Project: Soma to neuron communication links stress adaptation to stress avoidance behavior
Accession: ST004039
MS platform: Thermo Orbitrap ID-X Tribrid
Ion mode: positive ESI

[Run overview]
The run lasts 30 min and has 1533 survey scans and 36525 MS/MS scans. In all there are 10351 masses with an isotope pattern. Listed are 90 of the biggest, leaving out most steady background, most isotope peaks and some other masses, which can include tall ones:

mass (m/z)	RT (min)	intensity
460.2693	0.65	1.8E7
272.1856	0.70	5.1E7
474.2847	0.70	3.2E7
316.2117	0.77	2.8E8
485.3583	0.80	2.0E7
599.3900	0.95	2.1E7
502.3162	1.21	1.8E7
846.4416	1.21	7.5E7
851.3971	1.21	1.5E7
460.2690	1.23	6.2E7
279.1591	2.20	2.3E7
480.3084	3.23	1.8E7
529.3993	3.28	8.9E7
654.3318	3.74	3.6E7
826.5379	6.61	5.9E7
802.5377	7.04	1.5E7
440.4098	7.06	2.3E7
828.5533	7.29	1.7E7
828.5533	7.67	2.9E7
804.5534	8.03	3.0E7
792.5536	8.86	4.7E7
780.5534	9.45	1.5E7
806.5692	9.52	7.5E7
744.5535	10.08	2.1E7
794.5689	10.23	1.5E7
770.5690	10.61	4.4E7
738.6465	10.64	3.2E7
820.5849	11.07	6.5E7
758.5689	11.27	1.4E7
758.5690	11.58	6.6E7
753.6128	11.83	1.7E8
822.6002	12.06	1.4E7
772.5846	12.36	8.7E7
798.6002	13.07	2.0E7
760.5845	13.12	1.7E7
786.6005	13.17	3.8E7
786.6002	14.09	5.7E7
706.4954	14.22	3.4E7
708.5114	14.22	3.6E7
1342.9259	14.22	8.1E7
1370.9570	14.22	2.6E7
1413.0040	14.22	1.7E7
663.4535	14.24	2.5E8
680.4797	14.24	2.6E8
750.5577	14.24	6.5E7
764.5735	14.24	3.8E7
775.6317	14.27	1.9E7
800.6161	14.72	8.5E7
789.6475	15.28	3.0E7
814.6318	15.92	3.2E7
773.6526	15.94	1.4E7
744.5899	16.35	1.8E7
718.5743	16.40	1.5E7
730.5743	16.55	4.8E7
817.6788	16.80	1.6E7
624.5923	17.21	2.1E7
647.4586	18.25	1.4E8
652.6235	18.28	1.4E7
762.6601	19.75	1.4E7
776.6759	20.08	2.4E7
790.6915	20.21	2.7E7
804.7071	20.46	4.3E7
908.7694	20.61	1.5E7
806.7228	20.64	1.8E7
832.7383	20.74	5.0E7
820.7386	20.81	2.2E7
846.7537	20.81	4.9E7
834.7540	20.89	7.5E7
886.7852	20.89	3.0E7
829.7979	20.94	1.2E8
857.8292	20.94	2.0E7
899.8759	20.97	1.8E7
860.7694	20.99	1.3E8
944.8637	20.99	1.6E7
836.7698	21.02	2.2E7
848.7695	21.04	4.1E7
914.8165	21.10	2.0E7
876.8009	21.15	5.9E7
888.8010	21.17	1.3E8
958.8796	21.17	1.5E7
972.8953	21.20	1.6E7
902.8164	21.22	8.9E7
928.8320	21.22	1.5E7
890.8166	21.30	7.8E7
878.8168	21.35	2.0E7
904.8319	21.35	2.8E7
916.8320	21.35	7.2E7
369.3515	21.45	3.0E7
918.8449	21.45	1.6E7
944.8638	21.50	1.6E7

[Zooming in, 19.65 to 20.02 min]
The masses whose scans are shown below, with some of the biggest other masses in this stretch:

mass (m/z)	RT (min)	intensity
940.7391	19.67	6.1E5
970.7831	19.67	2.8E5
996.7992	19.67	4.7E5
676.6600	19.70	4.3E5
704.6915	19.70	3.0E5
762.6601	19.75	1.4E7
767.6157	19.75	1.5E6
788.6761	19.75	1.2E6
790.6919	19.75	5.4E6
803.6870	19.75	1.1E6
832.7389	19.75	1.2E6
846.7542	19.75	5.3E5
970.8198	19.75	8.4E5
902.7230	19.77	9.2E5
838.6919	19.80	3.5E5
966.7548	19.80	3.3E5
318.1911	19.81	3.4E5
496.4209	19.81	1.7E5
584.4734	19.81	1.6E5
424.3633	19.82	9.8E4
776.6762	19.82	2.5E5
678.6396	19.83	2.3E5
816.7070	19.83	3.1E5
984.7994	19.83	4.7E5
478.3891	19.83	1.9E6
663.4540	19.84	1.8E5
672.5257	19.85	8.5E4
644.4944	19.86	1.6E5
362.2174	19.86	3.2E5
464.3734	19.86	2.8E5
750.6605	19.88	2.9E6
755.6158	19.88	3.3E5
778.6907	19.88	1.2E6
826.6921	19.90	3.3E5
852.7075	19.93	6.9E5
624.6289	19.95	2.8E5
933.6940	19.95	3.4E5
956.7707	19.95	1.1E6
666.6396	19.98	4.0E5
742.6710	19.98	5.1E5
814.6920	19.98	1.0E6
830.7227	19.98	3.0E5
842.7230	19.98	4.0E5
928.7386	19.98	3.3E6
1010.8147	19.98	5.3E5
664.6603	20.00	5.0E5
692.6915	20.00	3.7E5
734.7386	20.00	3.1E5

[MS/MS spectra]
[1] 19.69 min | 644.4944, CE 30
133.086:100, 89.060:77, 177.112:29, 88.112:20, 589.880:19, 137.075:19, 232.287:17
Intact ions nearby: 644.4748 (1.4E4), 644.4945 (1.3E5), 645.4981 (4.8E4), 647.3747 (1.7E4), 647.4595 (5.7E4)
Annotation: Composition C32H70NO11+; not identified further. (p = 0.99). Class: Organooxygen compounds.
Fragment ions:
m/z 177.112 C8H17O4+
m/z 133.086 C6H13O3+
m/z 89.060 C4H9O2+

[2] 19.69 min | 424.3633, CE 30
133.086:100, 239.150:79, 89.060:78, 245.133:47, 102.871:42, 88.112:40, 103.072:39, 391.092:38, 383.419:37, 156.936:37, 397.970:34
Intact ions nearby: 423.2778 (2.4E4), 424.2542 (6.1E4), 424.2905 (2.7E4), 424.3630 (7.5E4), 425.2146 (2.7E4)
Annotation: Best ion formula, uncertain: C22H50NO6+. The spectrum may be mixed.

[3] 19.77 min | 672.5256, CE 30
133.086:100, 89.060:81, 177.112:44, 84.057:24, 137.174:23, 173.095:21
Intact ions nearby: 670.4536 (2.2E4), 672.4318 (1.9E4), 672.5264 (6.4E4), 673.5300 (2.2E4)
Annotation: Ion C34H74NO11+, likely [M+NH4]+ of C34H70O11; structure open. (p = 0.82). Class: Organooxygen compounds.
Candidates for C34H70O11 [M+NH4]+, with the chance of each:
CCCCCCCCCCCCCCOCCOCCOCCOCCOCCOCCOCCOCCOCCOCCO, p=0.35
other, p=0.65
Fragment ions:
m/z 177.112 C8H17O4+
m/z 173.095 C12H13O+
m/z 133.086 C6H13O3+
m/z 89.060 C4H9O2+

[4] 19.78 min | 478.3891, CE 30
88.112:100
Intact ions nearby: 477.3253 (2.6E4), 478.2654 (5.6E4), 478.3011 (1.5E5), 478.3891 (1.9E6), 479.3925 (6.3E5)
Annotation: Composition C29H52NO4+; not identified further. (p = 0.97).
Fragment ions:
m/z 88.112 C5H14N+

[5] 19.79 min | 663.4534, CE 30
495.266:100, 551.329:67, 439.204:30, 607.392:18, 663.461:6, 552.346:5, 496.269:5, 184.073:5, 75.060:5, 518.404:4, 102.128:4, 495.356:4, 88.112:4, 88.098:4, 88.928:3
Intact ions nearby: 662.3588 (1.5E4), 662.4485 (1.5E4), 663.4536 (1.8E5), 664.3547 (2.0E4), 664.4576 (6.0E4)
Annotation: [M+H]+ of C42H63O4P, probably Tris(2,4-di-tert-butylphenyl)phosphate, CC(C)(C)c1ccc(OP(=O)(Oc2ccc(C(C)(C)C)cc2C(C)(C)C)Oc2ccc(C(C)(C)C)cc2C(C)(C)C)c(C(C)(C)C)c1. (p = 0.79). Class: Organic phosphoric acids and derivatives.
Candidates for C42H63O4P [M+H]+, with the chance of each:
Tris(2,4-di-tert-butylphenyl)phosphate, CC(C)(C)c1ccc(OP(=O)(Oc2ccc(C(C)(C)C)cc2C(C)(C)C)Oc2ccc(C(C)(C)C)cc2C(C)(C)C)c(C(C)(C)C)c1, p=0.79
tris(3,5-ditert-butylphenyl) phosphate, CC(C)(C)c1cc(OP(=O)(Oc2cc(C(C)(C)C)cc(C(C)(C)C)c2)Oc2cc(C(C)(C)C)cc(C(C)(C)C)c2)cc(C(C)(C)C)c1, p=0.04
other, p=0.17
Fragment ions:
m/z 607.392 C38H56O4P+ loss of C4H8
m/z 551.329 C34H48O4P+
m/z 495.266 C30H40O4P+
m/z 439.204 C26H32O4P+

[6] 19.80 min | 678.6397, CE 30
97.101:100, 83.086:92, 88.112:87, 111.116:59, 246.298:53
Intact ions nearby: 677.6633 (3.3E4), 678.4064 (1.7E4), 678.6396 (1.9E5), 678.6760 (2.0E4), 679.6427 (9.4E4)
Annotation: Best ion formula, uncertain: C43H84NO4+. (p = 0.85).
Fragment ions:
m/z 111.116 C8H15+
m/z 97.101 C7H13+
m/z 88.112 C5H14N+
m/z 83.086 C6H11+

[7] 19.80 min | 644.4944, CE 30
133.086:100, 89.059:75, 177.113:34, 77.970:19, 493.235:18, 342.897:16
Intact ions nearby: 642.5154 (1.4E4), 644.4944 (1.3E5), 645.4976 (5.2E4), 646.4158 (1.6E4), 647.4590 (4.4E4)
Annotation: Ion C32H70NO11+, likely [M+NH4]+ of C32H66O11; structure open. (p = 0.85). Class: Organooxygen compounds.
Candidates for C32H66O11 [M+NH4]+, with the chance of each:
CCCCCCCCCCCCOCCOCCOCCOCCOCCOCCOCCOCCOCCOCCO, p=0.37
CC(C)CC(C)CC(CC(C)C)OCCOCCOCCOCCOCCOCCOCCOCCOCCOCCO, p=0.06
CCCCCCCCCCC(C)OCCOCCOCCOCCOCCOCCOCCOCCOCCOCCO (in silico), p=0.04
other, p=0.53
Fragment ions:
m/z 133.086 C6H13O3+
m/z 89.059 C4H9O2+

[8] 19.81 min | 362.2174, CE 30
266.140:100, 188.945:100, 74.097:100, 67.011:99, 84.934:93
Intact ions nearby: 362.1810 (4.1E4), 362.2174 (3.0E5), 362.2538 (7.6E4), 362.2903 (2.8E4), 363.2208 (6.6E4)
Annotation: Best ion formula, uncertain: C17H32NO7+. A better scan would help confirm this. Much of the strong signal is not assigned to this ion.

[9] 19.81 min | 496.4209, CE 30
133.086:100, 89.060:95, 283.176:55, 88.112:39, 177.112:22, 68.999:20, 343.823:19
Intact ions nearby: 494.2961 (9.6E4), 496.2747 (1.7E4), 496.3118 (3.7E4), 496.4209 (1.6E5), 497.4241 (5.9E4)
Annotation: Composition C26H58NO7+; not identified further. (p = 0.92)

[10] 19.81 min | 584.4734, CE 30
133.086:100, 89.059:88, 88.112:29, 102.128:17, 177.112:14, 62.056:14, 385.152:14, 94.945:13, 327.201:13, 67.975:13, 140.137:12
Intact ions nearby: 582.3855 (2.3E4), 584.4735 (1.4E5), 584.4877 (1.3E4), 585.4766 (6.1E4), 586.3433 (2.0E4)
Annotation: Composition C30H66NO9+; not identified further. (p = 0.97). Class: Organooxygen compounds.
Fragment ions:
m/z 327.201 C14H31O8+
m/z 177.112 C8H17O4+
m/z 133.086 C6H13O3+
m/z 89.059 C4H9O2+

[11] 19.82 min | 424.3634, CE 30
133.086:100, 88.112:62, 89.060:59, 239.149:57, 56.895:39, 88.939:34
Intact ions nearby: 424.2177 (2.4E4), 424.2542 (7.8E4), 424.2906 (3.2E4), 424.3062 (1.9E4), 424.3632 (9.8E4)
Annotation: Composition C22H50NO6+; not identified further. (p = 0.98). Class: Organooxygen compounds.
Fragment ions:
m/z 239.149 C10H23O6+

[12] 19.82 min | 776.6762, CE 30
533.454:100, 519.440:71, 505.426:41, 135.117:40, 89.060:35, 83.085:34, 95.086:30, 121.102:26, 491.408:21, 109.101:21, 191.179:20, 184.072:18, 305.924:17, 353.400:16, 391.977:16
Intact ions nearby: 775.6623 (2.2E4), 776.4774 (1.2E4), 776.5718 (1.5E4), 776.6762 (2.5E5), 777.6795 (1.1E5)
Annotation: triacylglycerol; TG 45:3; C48H86O6; [M+NH4]+.
Fragment ions:
m/z 533.454 C34H61O4+
m/z 519.440 C33H59O4+
m/z 491.408 C31H55O4+
m/z 191.179 C14H23+
m/z 135.117 C10H15+
m/z 121.102 C9H13+
m/z 109.101 C8H13+
m/z 95.086 C7H11+
m/z 83.085 C6H11+

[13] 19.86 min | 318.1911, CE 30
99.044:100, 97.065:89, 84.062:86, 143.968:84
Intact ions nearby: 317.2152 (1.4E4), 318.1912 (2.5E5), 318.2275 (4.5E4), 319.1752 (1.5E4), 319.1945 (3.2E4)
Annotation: Composition C15H28NO6+; not identified further. A better scan would help confirm this. (p = 0.94).
Fragment ions:
m/z 99.044 C5H7O2+
m/z 97.065 C6H9O+

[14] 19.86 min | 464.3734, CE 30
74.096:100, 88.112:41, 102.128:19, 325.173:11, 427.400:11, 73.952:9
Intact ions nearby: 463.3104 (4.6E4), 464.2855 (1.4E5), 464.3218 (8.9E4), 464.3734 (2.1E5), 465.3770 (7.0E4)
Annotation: Composition C28H50NO4+; not identified further. (p = 0.98).
Fragment ions:
m/z 102.128 C6H16N+
m/z 88.112 C5H14N+
m/z 74.096 C4H12N+

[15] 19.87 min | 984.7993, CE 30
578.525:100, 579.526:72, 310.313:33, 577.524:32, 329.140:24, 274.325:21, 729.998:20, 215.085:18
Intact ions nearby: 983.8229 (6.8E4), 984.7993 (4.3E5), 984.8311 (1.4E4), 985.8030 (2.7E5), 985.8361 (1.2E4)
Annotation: Ion C57H111NO9P+, likely [M+H]+ of C57H110NO9P; structure open. A better scan would help confirm this. (p = 0.89).
Candidates for C57H110NO9P [M+H]+, with the chance of each:
CCCCCCCCC=CCCCCCCCC(=O)OC(COC(=O)CCCCCCCCCCCCCCC)COP(=O)(O)OCCNC(=O)CCCCCCCCCCCCCCCCC, p=0.29
CCCCCCC=CCCCCCCCCCC(=O)OCC(COP(=O)(O)OCCNC(=O)CCCCCCCCCCCCCCCCC)OC(=O)CCCCCCCCCCCCCCC, p=0.14
CCCCCCCCC=CCCCCCCCCCCCCCCCC(=O)OC(COC(=O)CCCCCCC)COP(=O)(O)OCCNC(=O)CCCCCCCCCCCCCCCCC, p=0.04
CCCCCCCCC=CCCCCCCCCCCCCCC(=O)OC(COC(=O)CCCCCCCCC)COP(=O)(O)OCCNC(=O)CCCCCCCCCCCCCCCCC, p=0.03
other, p=0.50
Fragment ions:
m/z 578.525 C33H73NO4P+
m/z 215.085 C17H11+

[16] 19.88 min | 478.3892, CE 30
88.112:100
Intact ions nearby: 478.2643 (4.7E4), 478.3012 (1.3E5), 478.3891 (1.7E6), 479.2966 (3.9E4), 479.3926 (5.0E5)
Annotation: Composition C29H52NO4+; not identified further. (p = 0.97).
Fragment ions:
m/z 88.112 C5H14N+

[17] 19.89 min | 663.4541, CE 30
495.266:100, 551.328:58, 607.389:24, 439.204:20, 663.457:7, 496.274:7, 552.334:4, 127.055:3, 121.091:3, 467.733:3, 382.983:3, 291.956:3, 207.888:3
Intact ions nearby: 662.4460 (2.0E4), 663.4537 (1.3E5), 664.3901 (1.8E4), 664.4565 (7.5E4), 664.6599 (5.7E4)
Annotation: [M+H]+ of C42H63O4P, probably Tris(2,4-di-tert-butylphenyl)phosphate, CC(C)(C)c1ccc(OP(=O)(Oc2ccc(C(C)(C)C)cc2C(C)(C)C)Oc2ccc(C(C)(C)C)cc2C(C)(C)C)c(C(C)(C)C)c1. (p = 0.82). Class: Organic phosphoric acids and derivatives.
Candidates for C42H63O4P [M+H]+, with the chance of each:
Tris(2,4-di-tert-butylphenyl)phosphate, CC(C)(C)c1ccc(OP(=O)(Oc2ccc(C(C)(C)C)cc2C(C)(C)C)Oc2ccc(C(C)(C)C)cc2C(C)(C)C)c(C(C)(C)C)c1, p=0.82
other, p=0.18
Fragment ions:
m/z 663.457 C42H64O4P+ precursor
m/z 607.389 C38H56O4P+ loss of C4H8
m/z 551.328 C34H48O4P+
m/z 495.266 C30H40O4P+
m/z 439.204 C26H32O4P+

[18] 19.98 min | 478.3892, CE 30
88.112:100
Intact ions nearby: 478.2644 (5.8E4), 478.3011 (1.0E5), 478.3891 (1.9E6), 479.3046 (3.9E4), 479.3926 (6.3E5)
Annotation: Composition C29H52NO4+; not identified further. (p = 0.97).
Fragment ions:
m/z 88.112 C5H14N+

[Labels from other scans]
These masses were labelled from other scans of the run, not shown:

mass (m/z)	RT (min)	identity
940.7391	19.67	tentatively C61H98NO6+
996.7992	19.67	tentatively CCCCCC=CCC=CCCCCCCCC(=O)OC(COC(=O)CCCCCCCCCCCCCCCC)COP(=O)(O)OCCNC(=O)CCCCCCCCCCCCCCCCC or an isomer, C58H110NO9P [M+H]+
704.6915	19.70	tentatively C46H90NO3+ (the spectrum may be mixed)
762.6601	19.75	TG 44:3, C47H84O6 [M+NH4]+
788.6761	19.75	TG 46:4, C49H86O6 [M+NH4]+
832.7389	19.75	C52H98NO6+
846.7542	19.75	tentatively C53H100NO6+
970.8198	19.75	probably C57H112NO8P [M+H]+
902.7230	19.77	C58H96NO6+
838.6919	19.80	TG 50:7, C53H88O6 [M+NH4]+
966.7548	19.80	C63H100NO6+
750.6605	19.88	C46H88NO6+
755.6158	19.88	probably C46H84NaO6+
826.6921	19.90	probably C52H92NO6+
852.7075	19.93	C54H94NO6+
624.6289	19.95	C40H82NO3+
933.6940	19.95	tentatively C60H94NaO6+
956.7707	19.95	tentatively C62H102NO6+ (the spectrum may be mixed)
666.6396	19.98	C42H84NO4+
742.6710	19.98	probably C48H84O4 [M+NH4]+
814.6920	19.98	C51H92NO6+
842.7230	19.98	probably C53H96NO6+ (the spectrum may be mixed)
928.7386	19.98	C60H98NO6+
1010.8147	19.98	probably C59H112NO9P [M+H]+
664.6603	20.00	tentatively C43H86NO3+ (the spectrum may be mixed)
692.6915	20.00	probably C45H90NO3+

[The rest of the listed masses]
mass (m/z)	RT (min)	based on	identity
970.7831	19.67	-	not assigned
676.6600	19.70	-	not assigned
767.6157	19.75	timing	probably [M+Na]+ of the molecule that gives 762.6601 (TG 44:3)
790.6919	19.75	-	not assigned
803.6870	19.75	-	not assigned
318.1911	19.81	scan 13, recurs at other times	probably C15H28NO6+ (perhaps background, or a peak's tail)
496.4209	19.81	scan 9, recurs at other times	C26H58NO7+ (perhaps background, or a peak's tail)
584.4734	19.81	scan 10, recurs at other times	C30H66NO9+ (perhaps background, or a peak's tail)
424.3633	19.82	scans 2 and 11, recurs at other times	tentatively C22H50NO6+ (the spectrum may be mixed) (perhaps background, or a peak's tail)
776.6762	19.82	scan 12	TG 45:3, C48H86O6 [M+NH4]+
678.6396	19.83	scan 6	tentatively C43H84NO4+
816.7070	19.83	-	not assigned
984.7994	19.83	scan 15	probably C57H110NO9P [M+H]+
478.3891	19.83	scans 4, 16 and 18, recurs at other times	C29H52NO4+ (perhaps background, or a peak's tail)
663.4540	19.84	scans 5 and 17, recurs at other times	likely Tris(2,4-di-tert-butylphenyl)phosphate, C42H63O4P [M+H]+, usually a lab contaminant (perhaps background, or a peak's tail)
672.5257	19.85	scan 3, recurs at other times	probably C34H70O11 [M+NH4]+ (perhaps background, or a peak's tail)
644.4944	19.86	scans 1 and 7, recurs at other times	probably C32H66O11 [M+NH4]+ (perhaps background, or a peak's tail)
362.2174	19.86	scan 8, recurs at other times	tentatively C17H32NO7+ (the spectrum may be mixed) (perhaps background, or a peak's tail)
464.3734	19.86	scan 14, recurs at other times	C28H50NO4+ (perhaps background, or a peak's tail)
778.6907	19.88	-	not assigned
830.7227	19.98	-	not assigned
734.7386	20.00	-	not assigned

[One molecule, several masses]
- At 19.75 min, 2 masses probably come from one molecule, TG 44:3 (C47H84O6): 762.6601 [M+NH4]+ and 767.6157 [M+Na]+.